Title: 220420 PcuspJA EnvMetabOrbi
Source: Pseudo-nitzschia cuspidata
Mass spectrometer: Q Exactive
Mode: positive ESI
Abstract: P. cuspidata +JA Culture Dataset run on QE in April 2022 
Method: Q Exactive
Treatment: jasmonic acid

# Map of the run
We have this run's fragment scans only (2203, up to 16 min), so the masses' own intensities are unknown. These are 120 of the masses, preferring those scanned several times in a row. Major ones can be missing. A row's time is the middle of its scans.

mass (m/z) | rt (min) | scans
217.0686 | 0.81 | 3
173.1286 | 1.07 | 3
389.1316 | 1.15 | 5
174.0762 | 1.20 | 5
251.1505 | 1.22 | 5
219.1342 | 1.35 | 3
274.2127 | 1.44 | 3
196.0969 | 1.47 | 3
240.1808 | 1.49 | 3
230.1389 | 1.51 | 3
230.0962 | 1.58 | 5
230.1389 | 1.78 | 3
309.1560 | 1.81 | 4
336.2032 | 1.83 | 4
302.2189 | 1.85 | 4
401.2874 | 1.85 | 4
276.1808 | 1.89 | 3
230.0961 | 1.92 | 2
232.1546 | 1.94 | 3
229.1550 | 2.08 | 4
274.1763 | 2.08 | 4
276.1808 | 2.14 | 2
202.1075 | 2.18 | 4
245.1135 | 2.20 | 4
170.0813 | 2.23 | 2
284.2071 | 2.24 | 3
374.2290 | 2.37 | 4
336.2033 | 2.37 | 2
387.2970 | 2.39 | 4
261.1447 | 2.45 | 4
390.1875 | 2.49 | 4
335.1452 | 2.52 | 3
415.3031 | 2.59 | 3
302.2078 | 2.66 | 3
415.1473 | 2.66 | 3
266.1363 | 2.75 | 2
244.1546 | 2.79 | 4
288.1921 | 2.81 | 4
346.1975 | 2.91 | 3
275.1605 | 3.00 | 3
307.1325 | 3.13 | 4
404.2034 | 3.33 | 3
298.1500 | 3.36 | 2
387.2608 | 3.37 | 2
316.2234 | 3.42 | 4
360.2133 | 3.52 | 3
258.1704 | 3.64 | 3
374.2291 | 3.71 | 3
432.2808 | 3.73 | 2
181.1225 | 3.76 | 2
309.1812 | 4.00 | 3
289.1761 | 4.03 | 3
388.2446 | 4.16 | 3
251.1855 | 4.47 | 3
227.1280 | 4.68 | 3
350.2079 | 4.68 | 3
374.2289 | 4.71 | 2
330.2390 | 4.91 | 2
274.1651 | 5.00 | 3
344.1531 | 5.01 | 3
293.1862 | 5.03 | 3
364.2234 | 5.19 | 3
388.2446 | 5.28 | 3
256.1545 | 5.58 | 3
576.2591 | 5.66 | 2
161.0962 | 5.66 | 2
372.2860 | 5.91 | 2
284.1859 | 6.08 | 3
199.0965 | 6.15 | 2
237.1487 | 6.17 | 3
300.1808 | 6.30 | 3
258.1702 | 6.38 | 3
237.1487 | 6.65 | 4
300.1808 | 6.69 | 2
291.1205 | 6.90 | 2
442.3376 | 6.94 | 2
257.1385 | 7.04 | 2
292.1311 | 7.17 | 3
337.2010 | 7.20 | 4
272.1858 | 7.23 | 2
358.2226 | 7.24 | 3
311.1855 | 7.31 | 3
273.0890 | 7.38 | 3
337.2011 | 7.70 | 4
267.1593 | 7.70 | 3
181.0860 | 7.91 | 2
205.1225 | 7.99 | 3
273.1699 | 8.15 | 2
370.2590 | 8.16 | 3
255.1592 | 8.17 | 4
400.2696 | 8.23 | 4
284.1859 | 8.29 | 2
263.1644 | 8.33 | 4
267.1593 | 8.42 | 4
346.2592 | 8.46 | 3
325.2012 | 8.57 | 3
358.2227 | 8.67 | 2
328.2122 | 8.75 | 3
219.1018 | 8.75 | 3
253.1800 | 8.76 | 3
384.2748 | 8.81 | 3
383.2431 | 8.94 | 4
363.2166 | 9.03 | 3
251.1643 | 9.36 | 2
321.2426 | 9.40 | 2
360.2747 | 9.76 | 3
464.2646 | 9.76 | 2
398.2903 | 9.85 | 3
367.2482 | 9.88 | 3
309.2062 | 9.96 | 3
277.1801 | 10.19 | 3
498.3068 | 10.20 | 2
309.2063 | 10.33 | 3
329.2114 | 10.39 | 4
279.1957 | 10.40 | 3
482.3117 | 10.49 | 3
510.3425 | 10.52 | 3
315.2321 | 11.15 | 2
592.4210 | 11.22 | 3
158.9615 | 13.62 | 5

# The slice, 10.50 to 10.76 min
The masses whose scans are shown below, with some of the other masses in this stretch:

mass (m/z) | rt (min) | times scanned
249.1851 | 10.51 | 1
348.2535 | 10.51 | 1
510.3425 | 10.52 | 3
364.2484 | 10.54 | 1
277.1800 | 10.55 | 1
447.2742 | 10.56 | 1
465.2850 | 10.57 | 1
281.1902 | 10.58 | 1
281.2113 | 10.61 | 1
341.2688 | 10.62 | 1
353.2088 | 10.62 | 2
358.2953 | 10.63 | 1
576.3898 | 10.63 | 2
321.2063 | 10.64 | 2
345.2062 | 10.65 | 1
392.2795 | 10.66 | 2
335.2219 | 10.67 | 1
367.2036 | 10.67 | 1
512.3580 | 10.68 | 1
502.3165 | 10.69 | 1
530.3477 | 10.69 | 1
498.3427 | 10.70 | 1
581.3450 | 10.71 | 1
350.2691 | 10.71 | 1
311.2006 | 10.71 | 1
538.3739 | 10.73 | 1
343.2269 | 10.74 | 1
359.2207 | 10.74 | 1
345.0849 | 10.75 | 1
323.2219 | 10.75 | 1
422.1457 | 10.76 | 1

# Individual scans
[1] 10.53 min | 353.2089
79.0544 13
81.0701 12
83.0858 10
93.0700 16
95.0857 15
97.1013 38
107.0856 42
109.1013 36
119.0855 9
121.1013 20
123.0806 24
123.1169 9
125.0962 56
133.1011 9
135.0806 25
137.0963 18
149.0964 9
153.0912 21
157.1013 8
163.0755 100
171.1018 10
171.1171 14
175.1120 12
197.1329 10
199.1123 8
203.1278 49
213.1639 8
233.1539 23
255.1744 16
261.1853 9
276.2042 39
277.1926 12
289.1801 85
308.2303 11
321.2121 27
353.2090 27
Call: Best ion formula, uncertain: C21H30NaO3+. This scan alone may not settle the call. Confidence 0.71.
Peak assignments:
  79.0544 C6H7+
  81.0701 C6H9+
  83.0858 C6H11+
  93.0700 C7H9+
  95.0857 C7H11+
  97.1013 C7H13+
  107.0856 C8H11+
  109.1013 C8H13+
  119.0855 C9H11+
  123.1169 C9H15+
  125.0962 C8H13O+
  135.0806 C9H11O+
  137.0963 C9H13O+
  149.0964 C10H13O+
  153.0912 C9H13O2+
  157.1013 C12H13+
  163.0755 C10H11O2+
  171.1018 C9H15O3+
  171.1171 C13H15+
  175.1120 C12H15O+
  197.1329 C15H17+
  199.1123 C14H15O+
  213.1639 C16H21+
  233.1539 C15H21O2+
  255.1744 C18H23O+ (C3H7NaO2 lost)
  261.1853 C17H25O2+ (C4H5NaO lost)
  289.1801 C18H25O3+ (C3H5Na lost)
  353.2090 precursor

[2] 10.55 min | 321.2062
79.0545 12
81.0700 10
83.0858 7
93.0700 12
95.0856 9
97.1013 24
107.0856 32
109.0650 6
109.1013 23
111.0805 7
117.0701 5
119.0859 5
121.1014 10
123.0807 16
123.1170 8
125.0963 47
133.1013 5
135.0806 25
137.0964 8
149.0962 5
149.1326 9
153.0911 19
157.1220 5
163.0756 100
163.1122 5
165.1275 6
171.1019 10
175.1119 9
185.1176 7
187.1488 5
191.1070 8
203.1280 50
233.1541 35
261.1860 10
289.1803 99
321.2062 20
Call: Ion C19H29O4+, likely [M+H]+ of C19H28O4; structure open. Confidence 0.97.
Peak assignments:
  79.0545 C6H7+
  81.0700 C6H9+
  83.0858 C6H11+
  93.0700 C7H9+
  95.0856 C7H11+
  97.1013 C7H13+
  107.0856 C8H11+
  109.0650 C7H9O+
  109.1013 C8H13+
  111.0805 C7H11O+
  117.0701 C9H9+
  119.0859 C9H11+
  123.1170 C9H15+
  125.0963 C8H13O+
  135.0806 C9H11O+
  137.0964 C9H13O+
  149.0962 C10H13O+
  149.1326 C11H17+
  153.0911 C9H13O2+
  157.1220 C9H17O2+
  163.0756 C10H11O2+
  163.1122 C11H15O+
  165.1275 C11H17O+
  171.1019 C9H15O3+
  175.1119 C12H15O+
  185.1176 C10H17O3+
  187.1488 C14H19+
  191.1070 C12H15O2+
  203.1280 C10H19O4+
  233.1541 C15H21O2+ (C4H8O2 lost)
  261.1860 C17H25O2+ (C2H4O2 lost)
  289.1803 C18H25O3+ (CH4O lost)
  321.2062 precursor

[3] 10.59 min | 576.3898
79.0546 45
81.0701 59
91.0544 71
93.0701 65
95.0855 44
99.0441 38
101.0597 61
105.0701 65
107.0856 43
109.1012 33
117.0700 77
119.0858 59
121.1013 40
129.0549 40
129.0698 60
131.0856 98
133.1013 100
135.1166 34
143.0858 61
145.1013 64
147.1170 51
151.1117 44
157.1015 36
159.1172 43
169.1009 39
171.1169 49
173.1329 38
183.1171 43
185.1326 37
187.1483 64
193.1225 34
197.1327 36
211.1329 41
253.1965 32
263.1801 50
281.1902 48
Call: Ion C33H54NO7+, likely [M+NH4]+ of C33H50O7; structure open. Confidence 0.83.
Peak assignments:
  79.0546 C6H7+
  81.0701 C6H9+
  91.0544 C7H7+
  93.0701 C7H9+
  95.0855 C7H11+
  99.0441 C5H7O2+
  101.0597 C5H9O2+
  105.0701 C8H9+
  107.0856 C8H11+
  109.1012 C8H13+
  117.0700 C9H9+
  119.0858 C9H11+
  129.0549 C6H9O3+
  129.0698 C10H9+
  131.0856 C10H11+
  135.1166 C10H15+
  143.0858 C11H11+
  145.1013 C11H13+
  147.1170 C11H15+
  151.1117 C10H15O+
  157.1015 C12H13+
  159.1172 C12H15+
  169.1009 C13H13+
  171.1169 C13H15+
  173.1329 C13H17+
  183.1171 C14H15+
  185.1326 C14H17+
  187.1483 C14H19+
  193.1225 C12H17O2+
  197.1327 C15H17+
  211.1329 C12H19O3+
  263.1801 C20H23+
  281.1902 C20H25O+

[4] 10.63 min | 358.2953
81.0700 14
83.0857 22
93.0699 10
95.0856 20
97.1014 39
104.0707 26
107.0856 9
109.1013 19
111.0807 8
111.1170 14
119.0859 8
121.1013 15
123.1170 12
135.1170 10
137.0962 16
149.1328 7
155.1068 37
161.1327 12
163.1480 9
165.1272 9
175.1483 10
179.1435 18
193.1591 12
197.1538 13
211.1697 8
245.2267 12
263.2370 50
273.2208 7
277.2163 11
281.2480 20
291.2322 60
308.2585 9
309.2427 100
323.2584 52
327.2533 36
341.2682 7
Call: Ion formula C20H40NO4+; adduct and structure open. Confidence 1.00.
Peak assignments:
  81.0700 C6H9+
  83.0857 C6H11+
  93.0699 C7H9+
  95.0856 C7H11+
  97.1014 C7H13+
  107.0856 C8H11+
  109.1013 C8H13+
  111.0807 C7H11O+
  111.1170 C8H15+
  119.0859 C9H11+
  123.1170 C9H15+
  135.1170 C10H15+
  137.0962 C9H13O+
  149.1328 C11H17+
  155.1068 C9H15O2+
  161.1327 C12H17+
  163.1480 C12H19+
  165.1272 C11H17O+
  175.1483 C13H19+
  179.1435 C12H19O+
  193.1591 C13H21O+
  197.1538 C12H21O2+
  211.1697 C13H23O2+
  245.2267 C18H29+
  263.2370 C18H31O+
  273.2208 C19H29O+
  277.2163 C18H29O2+
  281.2480 C18H33O2+ (C2H7NO2 lost)
  291.2322 C19H31O2+
  308.2585 C19H34NO2+
  309.2427 C19H33O3+
  323.2584 C20H35O3+ (H2O + NH3 lost)
  327.2533 C19H35O4+ (CH5N lost)
  341.2682 C20H37O4+ (NH3 lost)

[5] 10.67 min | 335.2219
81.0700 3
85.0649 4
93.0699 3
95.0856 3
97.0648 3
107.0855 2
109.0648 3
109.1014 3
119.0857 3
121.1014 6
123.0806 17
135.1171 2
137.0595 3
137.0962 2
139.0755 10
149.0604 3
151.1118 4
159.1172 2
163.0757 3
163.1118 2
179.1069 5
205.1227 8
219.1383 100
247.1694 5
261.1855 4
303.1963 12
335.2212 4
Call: Ion C20H31O4+, likely [M+H]+ of C20H30O4; structure open. Confidence 0.83.
Peak assignments:
  139.0755 C8H11O2+
  179.1069 C11H15O2+
  205.1227 C13H17O2+
  219.1383 C14H19O2+
  247.1694 C16H23O2+ (C4H8O2 lost)
  303.1963 C19H27O3+ (CH4O lost)
  335.2212 precursor

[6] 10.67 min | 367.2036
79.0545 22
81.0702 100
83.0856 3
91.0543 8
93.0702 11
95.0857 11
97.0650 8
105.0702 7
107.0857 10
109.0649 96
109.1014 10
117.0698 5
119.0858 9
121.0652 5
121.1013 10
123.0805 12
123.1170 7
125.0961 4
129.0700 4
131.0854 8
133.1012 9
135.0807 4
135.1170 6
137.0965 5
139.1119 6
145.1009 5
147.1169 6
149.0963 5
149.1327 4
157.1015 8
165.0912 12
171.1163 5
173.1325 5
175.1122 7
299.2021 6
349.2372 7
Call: Small ions: 165.0912 C10H13O2+, 157.1015 C12H13+, 147.1169 C11H15+, 145.1009 C11H13+, 139.1119 C9H15O+, 135.1170 C10H15+, 131.0854 C10H11+, 123.1170 C9H15+, 119.0858 C9H11+, 109.1014 C8H13+, 109.0649 C7H9O+, 107.0857 C8H11+, 105.0702 C8H9+, 97.0650 C6H9O+, 95.0857 C7H11+, 93.0702 C7H9+, 91.0543 C7H7+, 81.0702 C6H9+, 79.0545 C6H7+. Tentative formulas, best first: C20H32O4P+ 0.20.

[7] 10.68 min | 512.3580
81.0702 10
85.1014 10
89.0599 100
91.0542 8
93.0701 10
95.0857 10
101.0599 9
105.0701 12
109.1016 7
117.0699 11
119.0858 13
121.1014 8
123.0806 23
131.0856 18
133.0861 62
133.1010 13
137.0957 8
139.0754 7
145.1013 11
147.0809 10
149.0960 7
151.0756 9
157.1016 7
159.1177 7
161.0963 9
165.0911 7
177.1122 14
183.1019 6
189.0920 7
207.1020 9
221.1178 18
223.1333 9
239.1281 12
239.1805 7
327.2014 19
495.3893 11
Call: Best ion formula, uncertain: C28H50NO7+. Another ion of the same compound would help confirm this. Confidence 0.62.
Peak assignments:
  81.0702 C6H9+
  85.1014 C6H13+
  91.0542 C7H7+
  93.0701 C7H9+
  95.0857 C7H11+
  101.0599 C5H9O2+
  105.0701 C8H9+
  109.1016 C8H13+
  117.0699 C9H9+
  119.0858 C9H11+
  131.0856 C10H11+
  137.0957 C9H13O+
  139.0754 C8H11O2+
  145.1013 C11H13+
  147.0809 C10H11O+
  149.0960 C10H13O+
  151.0756 C9H11O2+
  157.1016 C12H13+
  159.1177 C12H15+
  161.0963 C11H13O+
  165.0911 C10H13O2+
  183.1019 C10H15O3+
  189.0920 C12H13O2+
  207.1020 C12H15O3+
  221.1178 C13H17O3+
  223.1333 C13H19O3+
  239.1281 C13H19O4+
  239.1805 C18H23+

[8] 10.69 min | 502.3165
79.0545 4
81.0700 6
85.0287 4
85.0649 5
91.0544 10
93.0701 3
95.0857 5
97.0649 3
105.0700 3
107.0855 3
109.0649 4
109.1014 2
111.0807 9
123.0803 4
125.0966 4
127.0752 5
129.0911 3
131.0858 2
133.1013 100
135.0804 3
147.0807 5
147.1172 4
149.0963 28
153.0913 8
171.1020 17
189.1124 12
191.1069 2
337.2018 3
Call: Ion formula C29H44NO6+; adduct and structure open. Confidence 1.00.
Peak assignments:
  81.0700 C6H9+
  85.0649 C5H9O+
  91.0544 C7H7+
  95.0857 C7H11+
  109.0649 C7H9O+
  111.0807 C7H11O+
  127.0752 C7H11O2+
  147.0807 C10H11O+
  149.0963 C10H13O+
  153.0913 C9H13O2+
  171.1020 C9H15O3+
  189.1124 C9H17O4+

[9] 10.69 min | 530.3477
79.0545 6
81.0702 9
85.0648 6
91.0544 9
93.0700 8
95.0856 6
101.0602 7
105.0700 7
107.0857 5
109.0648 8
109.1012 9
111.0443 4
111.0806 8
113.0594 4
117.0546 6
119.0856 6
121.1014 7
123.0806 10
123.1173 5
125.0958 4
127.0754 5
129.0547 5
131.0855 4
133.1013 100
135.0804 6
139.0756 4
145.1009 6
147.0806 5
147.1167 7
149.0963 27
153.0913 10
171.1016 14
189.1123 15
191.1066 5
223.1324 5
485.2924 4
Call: Ion formula C31H48NO6+; adduct and structure open. Confidence 0.92.
Peak assignments:
  79.0545 C6H7+
  81.0702 C6H9+
  85.0648 C5H9O+
  91.0544 C7H7+
  93.0700 C7H9+
  95.0856 C7H11+
  101.0602 C5H9O2+
  105.0700 C8H9+
  107.0857 C8H11+
  109.0648 C7H9O+
  109.1012 C8H13+
  111.0443 C6H7O2+
  111.0806 C7H11O+
  113.0594 C6H9O2+
  117.0546 C5H9O3+
  119.0856 C9H11+
  123.1173 C9H15+
  125.0958 C8H13O+
  127.0754 C7H11O2+
  129.0547 C6H9O3+
  131.0855 C10H11+
  135.0804 C9H11O+
  139.0756 C8H11O2+
  145.1009 C11H13+
  147.0806 C10H11O+
  147.1167 C11H15+
  149.0963 C10H13O+
  153.0913 C9H13O2+
  171.1016 C9H15O3+
  189.1123 C9H17O4+
  191.1066 C12H15O2+
  223.1324 C13H19O3+

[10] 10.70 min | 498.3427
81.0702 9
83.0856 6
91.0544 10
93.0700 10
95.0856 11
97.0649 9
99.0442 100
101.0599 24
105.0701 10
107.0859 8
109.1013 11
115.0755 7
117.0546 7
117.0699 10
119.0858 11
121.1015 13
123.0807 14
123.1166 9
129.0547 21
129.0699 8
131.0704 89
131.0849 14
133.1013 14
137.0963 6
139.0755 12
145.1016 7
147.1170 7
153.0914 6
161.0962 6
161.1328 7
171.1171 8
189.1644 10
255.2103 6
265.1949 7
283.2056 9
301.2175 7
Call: Ion C27H48NO7+, likely [M+NH4]+ of C27H44O7; structure open. Confidence 0.72.
Peak assignments:
  81.0702 C6H9+
  83.0856 C6H11+
  91.0544 C7H7+
  93.0700 C7H9+
  95.0856 C7H11+
  97.0649 C6H9O+
  99.0442 C5H7O2+
  101.0599 C5H9O2+
  105.0701 C8H9+
  107.0859 C8H11+
  109.1013 C8H13+
  115.0755 C6H11O2+
  117.0546 C5H9O3+
  117.0699 C9H9+
  119.0858 C9H11+
  123.1166 C9H15+
  129.0547 C6H9O3+
  129.0699 C10H9+
  131.0704 C6H11O3+
  131.0849 C10H11+
  137.0963 C9H13O+
  139.0755 C8H11O2+
  145.1016 C11H13+
  147.1170 C11H15+
  153.0914 C9H13O2+
  161.0962 C11H13O+
  161.1328 C12H17+
  171.1171 C13H15+
  189.1644 C14H21+
  255.2103 C19H27+
  265.1949 C20H25+

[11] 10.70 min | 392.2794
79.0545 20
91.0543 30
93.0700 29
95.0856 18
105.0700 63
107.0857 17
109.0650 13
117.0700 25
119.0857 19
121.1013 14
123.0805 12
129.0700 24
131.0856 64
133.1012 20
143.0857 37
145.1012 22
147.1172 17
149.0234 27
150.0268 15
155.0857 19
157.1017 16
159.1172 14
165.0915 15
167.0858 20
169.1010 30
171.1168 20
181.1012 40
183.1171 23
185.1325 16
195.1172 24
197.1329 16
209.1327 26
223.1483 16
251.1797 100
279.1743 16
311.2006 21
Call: Ion C23H38NO4+, likely [M+NH4]+ of C23H34O4; structure open. Confidence 0.91.
Peak assignments:
  79.0545 C6H7+
  91.0543 C7H7+
  93.0700 C7H9+
  95.0856 C7H11+
  105.0700 C8H9+
  107.0857 C8H11+
  109.0650 C7H9O+
  117.0700 C9H9+
  119.0857 C9H11+
  129.0700 C10H9+
  131.0856 C10H11+
  143.0857 C11H11+
  145.1012 C11H13+
  147.1172 C11H15+
  149.0234 C8H5O3+
  155.0857 C12H11+
  157.1017 C12H13+
  159.1172 C12H15+
  165.0915 C10H13O2+
  167.0858 C13H11+
  169.1010 C13H13+
  171.1168 C13H15+
  181.1012 C14H13+
  183.1171 C14H15+
  185.1325 C14H17+
  195.1172 C15H15+
  197.1329 C15H17+
  209.1327 C16H17+
  279.1743 C20H23O+
  311.2006 C21H27O2+

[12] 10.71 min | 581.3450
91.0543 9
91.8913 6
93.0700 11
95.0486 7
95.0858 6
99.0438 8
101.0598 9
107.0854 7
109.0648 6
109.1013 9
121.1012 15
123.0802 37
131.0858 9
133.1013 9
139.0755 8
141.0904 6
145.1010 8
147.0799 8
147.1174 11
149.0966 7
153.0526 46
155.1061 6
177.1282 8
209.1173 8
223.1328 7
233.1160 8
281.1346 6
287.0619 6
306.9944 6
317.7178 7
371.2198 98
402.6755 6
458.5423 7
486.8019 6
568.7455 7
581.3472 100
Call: Comes out with scan 3, and the two masses fit one molecule, C33H50O7, as [M+NH4]+ there and [M+Na]+ here. The ion is then C33H50NaO7+.
Peak assignments:
  91.0543 C7H7+
  93.0700 C7H9+
  95.0486 C6H7O+
  95.0858 C7H11+
  99.0438 C5H7O2+
  101.0598 C5H9O2+
  107.0854 C8H11+
  109.0648 C7H9O+
  109.1013 C8H13+
  131.0858 C10H11+
  139.0755 C8H11O2+
  141.0904 C8H13O2+
  145.1010 C11H13+
  147.0799 C10H11O+
  147.1174 C11H15+
  149.0966 C10H13O+
  153.0526 C6H10NaO3+
  155.1061 C9H15O2+
  177.1282 C12H17O+
  209.1173 C12H17O3+
  223.1328 C13H19O3+
  233.1160 C12H18NaO3+
  371.2198 C21H32NaO4+
  581.3472 precursor

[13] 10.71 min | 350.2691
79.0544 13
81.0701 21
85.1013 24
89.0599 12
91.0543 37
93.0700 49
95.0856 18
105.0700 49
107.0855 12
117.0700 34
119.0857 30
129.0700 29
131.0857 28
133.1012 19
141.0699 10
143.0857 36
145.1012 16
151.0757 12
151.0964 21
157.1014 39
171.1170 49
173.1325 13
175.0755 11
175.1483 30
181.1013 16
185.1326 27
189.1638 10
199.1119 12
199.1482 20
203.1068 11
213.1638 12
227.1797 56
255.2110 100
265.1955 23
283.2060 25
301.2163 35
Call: Ion C21H36NO3+, likely [M+NH4]+ of C21H32O3; structure open. Confidence 0.85.
Peak assignments:
  79.0544 C6H7+
  81.0701 C6H9+
  85.1013 C6H13+
  91.0543 C7H7+
  93.0700 C7H9+
  95.0856 C7H11+
  105.0700 C8H9+
  107.0855 C8H11+
  117.0700 C9H9+
  119.0857 C9H11+
  129.0700 C10H9+
  131.0857 C10H11+
  141.0699 C11H9+
  143.0857 C11H11+
  145.1012 C11H13+
  151.0757 C9H11O2+
  157.1014 C12H13+
  171.1170 C13H15+
  173.1325 C13H17+
  175.0755 C11H11O2+
  175.1483 C13H19+
  181.1013 C14H13+
  185.1326 C14H17+
  189.1638 C14H21+
  255.2110 C19H27+
  265.1955 C20H25+
  283.2060 C20H27O+
  301.2163 C20H29O2+

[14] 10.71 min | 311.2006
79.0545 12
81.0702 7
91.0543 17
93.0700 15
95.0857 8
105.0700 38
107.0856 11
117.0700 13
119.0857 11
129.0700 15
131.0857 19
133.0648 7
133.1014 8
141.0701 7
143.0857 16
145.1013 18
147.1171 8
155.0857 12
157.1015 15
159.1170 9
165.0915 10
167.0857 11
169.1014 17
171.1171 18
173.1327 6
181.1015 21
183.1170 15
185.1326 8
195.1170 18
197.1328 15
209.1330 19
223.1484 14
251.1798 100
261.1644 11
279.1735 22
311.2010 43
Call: Ion formula C21H27O2+; adduct and structure open. Confidence 1.00.
Peak assignments:
  79.0545 C6H7+
  81.0702 C6H9+
  91.0543 C7H7+
  93.0700 C7H9+
  95.0857 C7H11+
  105.0700 C8H9+
  107.0856 C8H11+
  117.0700 C9H9+
  119.0857 C9H11+
  129.0700 C10H9+
  131.0857 C10H11+
  133.0648 C9H9O+
  141.0701 C11H9+
  143.0857 C11H11+
  145.1013 C11H13+
  147.1171 C11H15+
  155.0857 C12H11+
  157.1015 C12H13+
  159.1170 C12H15+
  165.0915 C10H13O2+
  167.0857 C13H11+
  169.1014 C13H13+
  171.1171 C13H15+
  173.1327 C13H17+
  181.1015 C14H13+
  183.1170 C14H15+
  185.1326 C14H17+
  195.1170 C15H15+
  197.1328 C15H17+
  209.1330 C16H17+
  223.1484 C17H19+ (C4H8O2 lost)
  251.1798 C19H23+ (C2H4O2 lost)
  261.1644 C20H21+
  311.2010 precursor

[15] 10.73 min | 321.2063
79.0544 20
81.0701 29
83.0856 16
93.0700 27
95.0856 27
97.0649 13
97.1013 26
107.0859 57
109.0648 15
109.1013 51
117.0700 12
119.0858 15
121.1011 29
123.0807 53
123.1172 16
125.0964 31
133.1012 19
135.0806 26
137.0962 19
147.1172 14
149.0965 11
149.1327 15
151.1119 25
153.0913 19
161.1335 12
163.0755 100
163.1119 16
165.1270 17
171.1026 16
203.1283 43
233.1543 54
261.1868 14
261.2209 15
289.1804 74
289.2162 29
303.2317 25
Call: Ion C19H29O4+, likely [M+H]+ of C19H28O4; structure open. Confidence 0.92.
Peak assignments:
  79.0544 C6H7+
  81.0701 C6H9+
  83.0856 C6H11+
  93.0700 C7H9+
  95.0856 C7H11+
  97.0649 C6H9O+
  97.1013 C7H13+
  107.0859 C8H11+
  109.0648 C7H9O+
  109.1013 C8H13+
  117.0700 C9H9+
  119.0858 C9H11+
  123.1172 C9H15+
  125.0964 C8H13O+
  135.0806 C9H11O+
  137.0962 C9H13O+
  147.1172 C11H15+
  149.0965 C10H13O+
  149.1327 C11H17+
  151.1119 C10H15O+
  153.0913 C9H13O2+
  161.1335 C12H17+
  163.0755 C10H11O2+
  163.1119 C11H15O+
  165.1270 C11H17O+
  171.1026 C9H15O3+
  203.1283 C10H19O4+
  233.1543 C15H21O2+ (C4H8O2 lost)
  289.1804 C18H25O3+ (CH4O lost)

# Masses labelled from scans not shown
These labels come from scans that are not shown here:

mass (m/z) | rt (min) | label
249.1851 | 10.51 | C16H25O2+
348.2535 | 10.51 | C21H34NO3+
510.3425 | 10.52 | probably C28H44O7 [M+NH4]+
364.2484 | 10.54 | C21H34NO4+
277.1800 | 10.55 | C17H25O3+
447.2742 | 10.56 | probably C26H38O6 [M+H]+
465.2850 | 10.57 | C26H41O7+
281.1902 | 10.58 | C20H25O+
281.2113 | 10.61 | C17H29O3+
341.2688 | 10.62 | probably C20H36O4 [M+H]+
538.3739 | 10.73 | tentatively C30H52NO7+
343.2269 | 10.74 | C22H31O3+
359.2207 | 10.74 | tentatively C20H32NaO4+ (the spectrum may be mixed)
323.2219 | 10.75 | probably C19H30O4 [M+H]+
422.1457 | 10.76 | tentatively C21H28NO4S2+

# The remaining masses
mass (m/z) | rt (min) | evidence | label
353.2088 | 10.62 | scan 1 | tentatively C21H30NaO3+
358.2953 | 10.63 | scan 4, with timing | probably [M+NH4]+ of the molecule that gives 341.2688 (C20H36O4)
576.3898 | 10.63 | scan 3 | probably C33H50O7 [M+NH4]+
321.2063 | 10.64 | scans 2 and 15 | probably C19H28O4 [M+H]+
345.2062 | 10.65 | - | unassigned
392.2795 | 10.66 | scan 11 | probably C23H34O4 [M+NH4]+
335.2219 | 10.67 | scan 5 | probably C20H30O4 [M+H]+
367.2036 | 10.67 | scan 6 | unassigned
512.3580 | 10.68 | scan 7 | tentatively C28H50NO7+
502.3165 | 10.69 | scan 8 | C29H44NO6+
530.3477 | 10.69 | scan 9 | C31H48NO6+
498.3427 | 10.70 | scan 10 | probably C27H44O7 [M+NH4]+
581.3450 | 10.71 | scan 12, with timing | probably [M+Na]+ of the molecule that gives 576.3898 (C33H50O7)
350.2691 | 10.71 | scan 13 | probably C21H32O3 [M+NH4]+
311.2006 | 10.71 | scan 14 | C21H27O2+
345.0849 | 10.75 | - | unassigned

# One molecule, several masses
- At 10.62 min, 2 masses probably come from one molecule, C20H36O4: 341.2688 [M+H]+ and 358.2953 [M+NH4]+.
- At 10.63 min, 2 masses probably come from one molecule, C33H50O7: 576.3898 [M+NH4]+ and 581.3450 [M+Na]+.